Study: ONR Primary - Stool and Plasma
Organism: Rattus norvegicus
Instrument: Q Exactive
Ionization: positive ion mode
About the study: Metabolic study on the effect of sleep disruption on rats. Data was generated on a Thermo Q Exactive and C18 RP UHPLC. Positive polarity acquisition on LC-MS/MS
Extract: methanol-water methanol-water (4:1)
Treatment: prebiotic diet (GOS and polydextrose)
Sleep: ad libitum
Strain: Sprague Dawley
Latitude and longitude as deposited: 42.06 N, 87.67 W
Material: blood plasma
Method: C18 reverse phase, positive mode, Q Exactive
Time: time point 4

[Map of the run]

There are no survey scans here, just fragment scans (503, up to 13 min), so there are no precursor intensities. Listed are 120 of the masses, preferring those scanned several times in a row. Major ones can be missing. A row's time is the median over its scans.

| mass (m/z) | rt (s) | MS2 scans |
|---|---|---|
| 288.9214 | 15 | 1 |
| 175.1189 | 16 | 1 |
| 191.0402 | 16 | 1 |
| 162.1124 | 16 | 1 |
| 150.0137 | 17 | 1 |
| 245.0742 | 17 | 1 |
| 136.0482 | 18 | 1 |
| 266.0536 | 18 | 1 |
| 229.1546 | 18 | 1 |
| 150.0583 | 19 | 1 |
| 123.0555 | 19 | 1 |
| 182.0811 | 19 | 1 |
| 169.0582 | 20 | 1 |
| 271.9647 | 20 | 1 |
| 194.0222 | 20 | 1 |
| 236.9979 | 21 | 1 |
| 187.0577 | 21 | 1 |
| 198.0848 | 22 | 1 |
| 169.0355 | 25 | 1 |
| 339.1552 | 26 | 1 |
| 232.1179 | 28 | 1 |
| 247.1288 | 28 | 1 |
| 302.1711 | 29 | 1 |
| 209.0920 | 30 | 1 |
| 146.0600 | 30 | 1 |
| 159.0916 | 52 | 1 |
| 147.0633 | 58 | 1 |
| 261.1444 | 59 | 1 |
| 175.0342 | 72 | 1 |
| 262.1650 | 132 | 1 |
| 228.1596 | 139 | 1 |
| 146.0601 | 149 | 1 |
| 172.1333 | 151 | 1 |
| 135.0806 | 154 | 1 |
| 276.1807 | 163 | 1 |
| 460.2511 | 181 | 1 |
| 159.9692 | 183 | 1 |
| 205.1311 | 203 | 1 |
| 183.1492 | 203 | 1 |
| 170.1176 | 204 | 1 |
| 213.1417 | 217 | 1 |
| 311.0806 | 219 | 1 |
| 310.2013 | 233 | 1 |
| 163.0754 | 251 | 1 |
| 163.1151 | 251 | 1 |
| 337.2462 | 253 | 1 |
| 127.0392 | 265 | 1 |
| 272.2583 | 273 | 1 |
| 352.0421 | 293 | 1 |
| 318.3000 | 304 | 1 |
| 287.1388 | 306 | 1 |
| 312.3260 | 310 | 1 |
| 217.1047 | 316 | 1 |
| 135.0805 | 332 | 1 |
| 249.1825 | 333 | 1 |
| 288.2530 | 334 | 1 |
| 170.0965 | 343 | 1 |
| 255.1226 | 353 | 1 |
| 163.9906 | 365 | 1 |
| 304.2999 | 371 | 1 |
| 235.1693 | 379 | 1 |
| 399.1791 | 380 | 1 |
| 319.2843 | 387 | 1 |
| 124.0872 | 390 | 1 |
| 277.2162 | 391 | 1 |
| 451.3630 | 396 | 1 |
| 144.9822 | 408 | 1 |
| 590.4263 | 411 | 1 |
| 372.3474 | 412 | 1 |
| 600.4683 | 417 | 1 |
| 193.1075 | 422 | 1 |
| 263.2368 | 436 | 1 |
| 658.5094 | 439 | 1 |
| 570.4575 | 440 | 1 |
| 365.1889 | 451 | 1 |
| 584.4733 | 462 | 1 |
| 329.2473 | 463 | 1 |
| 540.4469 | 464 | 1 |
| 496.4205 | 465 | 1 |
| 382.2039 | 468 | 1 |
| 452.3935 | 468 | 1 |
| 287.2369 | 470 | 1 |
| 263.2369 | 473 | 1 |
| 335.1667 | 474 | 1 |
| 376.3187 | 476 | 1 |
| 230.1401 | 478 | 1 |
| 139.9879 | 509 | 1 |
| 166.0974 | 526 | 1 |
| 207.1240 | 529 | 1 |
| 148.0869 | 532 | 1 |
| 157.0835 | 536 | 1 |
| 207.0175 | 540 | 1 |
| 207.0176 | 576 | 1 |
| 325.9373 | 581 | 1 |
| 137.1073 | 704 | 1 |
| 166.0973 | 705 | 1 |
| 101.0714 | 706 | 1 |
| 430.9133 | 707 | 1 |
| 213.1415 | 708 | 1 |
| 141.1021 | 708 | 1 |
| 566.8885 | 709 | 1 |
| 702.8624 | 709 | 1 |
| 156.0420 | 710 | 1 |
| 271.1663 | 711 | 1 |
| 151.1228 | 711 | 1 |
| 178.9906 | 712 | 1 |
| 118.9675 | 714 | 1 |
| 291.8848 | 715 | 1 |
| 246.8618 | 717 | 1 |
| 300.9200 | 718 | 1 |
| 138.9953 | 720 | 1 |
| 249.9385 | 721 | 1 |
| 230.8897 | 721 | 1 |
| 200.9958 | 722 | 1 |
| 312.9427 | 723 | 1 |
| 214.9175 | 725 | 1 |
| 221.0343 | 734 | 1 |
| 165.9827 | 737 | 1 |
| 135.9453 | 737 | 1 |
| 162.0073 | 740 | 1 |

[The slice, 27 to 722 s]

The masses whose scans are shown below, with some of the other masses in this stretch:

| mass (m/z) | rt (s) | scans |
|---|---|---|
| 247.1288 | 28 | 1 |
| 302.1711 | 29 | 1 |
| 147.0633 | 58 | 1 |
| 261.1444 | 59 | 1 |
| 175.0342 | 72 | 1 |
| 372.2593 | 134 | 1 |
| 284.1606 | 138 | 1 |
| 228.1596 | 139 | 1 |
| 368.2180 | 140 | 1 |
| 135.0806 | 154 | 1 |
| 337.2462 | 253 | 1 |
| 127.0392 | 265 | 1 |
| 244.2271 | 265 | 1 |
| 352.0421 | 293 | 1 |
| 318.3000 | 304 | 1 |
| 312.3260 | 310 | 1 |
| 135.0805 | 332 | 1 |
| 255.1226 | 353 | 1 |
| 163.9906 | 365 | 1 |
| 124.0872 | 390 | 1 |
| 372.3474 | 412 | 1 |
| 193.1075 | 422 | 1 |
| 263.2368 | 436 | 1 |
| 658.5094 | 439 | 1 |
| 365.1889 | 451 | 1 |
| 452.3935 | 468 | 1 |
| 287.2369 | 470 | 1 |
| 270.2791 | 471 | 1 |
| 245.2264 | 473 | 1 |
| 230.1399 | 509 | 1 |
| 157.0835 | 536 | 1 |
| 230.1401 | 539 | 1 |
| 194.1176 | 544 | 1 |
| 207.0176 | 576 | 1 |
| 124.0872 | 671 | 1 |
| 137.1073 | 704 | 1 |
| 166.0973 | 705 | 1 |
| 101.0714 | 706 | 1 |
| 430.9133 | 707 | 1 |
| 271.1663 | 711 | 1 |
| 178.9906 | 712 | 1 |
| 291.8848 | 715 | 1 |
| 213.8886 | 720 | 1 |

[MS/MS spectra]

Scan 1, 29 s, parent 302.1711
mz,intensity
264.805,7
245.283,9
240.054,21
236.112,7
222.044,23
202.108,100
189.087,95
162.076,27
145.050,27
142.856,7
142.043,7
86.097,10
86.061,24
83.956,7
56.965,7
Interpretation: Likely formula C13H23N3O5 ([M+H]+, ion C13H24N3O5+). Class: Carboxylic acids and derivatives. This scan alone may not settle the call.

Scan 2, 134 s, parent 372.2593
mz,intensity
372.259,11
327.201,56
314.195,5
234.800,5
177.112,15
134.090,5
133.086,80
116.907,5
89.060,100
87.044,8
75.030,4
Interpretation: Likely formula C16H34O8 ([M+NH4]+, ion C16H38NO8+).

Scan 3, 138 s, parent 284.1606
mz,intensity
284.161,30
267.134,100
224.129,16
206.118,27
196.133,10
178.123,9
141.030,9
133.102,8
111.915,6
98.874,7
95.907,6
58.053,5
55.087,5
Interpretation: Peaks explained: 267.134 C13H19N2O4+, 206.118 C12H16NO2+. Tentative composition C13H22N3O4+.

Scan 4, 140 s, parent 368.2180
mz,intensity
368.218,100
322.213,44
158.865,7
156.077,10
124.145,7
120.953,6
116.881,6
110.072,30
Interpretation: Ion formula C18H30N3O5+; adduct and structure open. Class: Carboxylic acids and derivatives.

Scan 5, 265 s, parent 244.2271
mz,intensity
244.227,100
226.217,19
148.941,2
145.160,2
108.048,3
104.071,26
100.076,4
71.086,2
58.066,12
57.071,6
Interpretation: Mass differences fit H2O to 226.217. Tentative composition C14H30NO2+. This scan alone may not settle the call.

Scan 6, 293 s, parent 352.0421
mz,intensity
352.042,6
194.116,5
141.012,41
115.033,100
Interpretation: Likely Meloxicam, Cc1cnc(NC(=O)C2=C(O)c3ccccc3S(=O)(=O)N2C)s1 (C14H13N3O4S2, [M+H]+). Class: Benzothiazines.
Chance of each structure for C14H13N3O4S2 [M+H]+:
- 0.83 Meloxicam, Cc1cnc(NC(=O)C2=C(O)c3ccccc3S(=O)(=O)N2C)s1
- 0.17 something else

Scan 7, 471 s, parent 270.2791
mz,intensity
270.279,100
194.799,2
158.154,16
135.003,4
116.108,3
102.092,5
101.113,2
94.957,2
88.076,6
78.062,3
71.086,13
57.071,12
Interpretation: Assigned ions: 158.154 C9H20NO+, 71.086 C5H11+. Likely formula C17H35NO ([M+H]+, ion C17H36NO+).
Chance of each structure for C17H35NO [M+H]+:
- 0.28 N,N-bis(2-ethylhexyl)formamide, CCCCC(CC)CN(C=O)CC(CC)CCCC
- 0.06 N,N-dioctylformamide, CCCCCCCCN(C=O)CCCCCCCC
- 0.04 N-octylnonanamide, CCCCCCCCNC(=O)CCCCCCCC
- 0.62 something else

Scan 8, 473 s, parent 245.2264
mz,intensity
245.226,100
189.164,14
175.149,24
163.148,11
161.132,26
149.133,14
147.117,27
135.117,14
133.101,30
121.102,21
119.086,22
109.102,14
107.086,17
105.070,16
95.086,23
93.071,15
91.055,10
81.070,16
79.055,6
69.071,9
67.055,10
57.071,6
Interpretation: Ion formula C18H29+; adduct and structure open.

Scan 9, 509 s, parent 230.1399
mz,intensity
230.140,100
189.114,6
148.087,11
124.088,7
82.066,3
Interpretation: Fragments: 189.114 C10H13N4+, 148.087 C8H10N3+, 124.088 C6H10N3+. Ion formula C12H16N5+; adduct and structure open. Class: Diazines.

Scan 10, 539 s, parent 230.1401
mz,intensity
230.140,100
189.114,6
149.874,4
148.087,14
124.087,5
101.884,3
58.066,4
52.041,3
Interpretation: Assigned product ions: 189.114 C10H13N4+, 148.087 C8H10N3+, 124.087 C6H10N3+, 58.066 C3H8N+. Ion formula C12H16N5+; adduct and structure open.

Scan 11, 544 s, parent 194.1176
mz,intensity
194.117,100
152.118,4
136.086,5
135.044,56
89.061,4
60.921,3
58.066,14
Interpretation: Ion formula C11H16NO2+; adduct and structure open.
Chance of each structure for C11H16NO2 [M]+:
- 0.41 (4-carboxyphenyl)methyl-trimethylazanium, C[N+](C)(C)Cc1ccc(C(=O)O)cc1
- 0.59 something else

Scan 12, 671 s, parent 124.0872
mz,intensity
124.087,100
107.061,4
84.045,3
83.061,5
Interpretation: Fragments: 107.061 C6H7N2+, 83.061 C4H7N2+. Ion formula C6H10N3+; adduct and structure open. Class: Diazines.

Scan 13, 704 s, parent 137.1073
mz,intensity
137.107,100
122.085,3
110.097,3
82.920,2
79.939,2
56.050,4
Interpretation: Likely formula C8H12N2 ([M+H]+, ion C8H13N2+).
Chance of each structure for C8H12N2 [M+H]+:
- 0.09 N#CCN1C=CCCCC1 (in silico)
- 0.08 N,n-dimethyl-1,4-phenylenediamine, CN(C)c1ccc(N)cc1
- 0.05 1-ethenylpiperidine-2-carbonitrile, C=CN1CCCCC1C#N
- 0.78 something else

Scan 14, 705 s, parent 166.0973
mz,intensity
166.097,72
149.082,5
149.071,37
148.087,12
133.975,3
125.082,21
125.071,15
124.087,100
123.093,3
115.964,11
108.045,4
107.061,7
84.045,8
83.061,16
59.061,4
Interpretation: Ion formula C8H12N3O+; adduct and structure open.

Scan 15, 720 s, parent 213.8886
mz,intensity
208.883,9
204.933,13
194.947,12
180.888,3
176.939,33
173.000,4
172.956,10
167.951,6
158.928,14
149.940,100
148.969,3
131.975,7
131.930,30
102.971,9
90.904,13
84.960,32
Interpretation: Reads as inorganic or metal-containing ion.

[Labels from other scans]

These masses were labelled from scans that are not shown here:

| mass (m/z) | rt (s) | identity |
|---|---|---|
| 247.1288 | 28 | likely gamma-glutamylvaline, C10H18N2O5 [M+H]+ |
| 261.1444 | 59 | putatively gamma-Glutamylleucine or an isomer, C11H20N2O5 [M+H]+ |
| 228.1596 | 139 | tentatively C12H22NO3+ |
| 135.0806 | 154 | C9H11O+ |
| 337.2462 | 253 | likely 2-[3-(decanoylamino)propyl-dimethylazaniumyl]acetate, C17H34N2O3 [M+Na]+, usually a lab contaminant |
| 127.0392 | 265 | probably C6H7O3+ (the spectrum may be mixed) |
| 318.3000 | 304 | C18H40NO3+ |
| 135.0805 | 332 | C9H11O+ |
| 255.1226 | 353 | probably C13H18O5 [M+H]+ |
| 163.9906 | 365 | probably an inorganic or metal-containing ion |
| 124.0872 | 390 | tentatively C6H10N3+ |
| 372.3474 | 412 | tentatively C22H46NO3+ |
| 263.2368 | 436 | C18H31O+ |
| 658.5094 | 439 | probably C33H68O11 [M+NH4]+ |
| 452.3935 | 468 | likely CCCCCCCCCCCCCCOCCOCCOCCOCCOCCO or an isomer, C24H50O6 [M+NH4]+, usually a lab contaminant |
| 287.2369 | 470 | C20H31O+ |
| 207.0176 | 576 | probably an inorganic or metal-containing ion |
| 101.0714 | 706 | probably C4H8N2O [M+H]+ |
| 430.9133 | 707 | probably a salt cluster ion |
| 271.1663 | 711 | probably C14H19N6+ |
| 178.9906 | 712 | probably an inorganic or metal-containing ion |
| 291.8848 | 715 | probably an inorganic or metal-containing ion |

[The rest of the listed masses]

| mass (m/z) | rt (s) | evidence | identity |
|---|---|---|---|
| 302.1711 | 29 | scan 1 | probably C13H23N3O5 [M+H]+ |
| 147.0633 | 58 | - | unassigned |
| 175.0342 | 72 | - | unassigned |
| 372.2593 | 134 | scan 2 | probably C16H34O8 [M+NH4]+ |
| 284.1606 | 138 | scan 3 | tentatively C13H22N3O4+ |
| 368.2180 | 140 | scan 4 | C18H30N3O5+ |
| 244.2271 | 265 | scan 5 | tentatively C14H30NO2+ |
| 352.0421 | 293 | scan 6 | likely Meloxicam, C14H13N3O4S2 [M+H]+ |
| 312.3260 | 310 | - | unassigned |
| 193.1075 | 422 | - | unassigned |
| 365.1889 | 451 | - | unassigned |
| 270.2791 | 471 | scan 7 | probably C17H35NO [M+H]+ |
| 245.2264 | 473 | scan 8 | C18H29+ |
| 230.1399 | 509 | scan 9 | C12H16N5+ |
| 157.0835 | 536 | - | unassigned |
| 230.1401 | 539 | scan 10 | C12H16N5+ |
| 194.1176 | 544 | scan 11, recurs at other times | C11H16NO2+ (perhaps background, or a peak's tail) |
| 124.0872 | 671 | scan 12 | C6H10N3+ |
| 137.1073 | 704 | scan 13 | probably C8H12N2 [M+H]+ |
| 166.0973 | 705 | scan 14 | C8H12N3O+ |
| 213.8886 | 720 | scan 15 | probably an inorganic or metal-containing ion |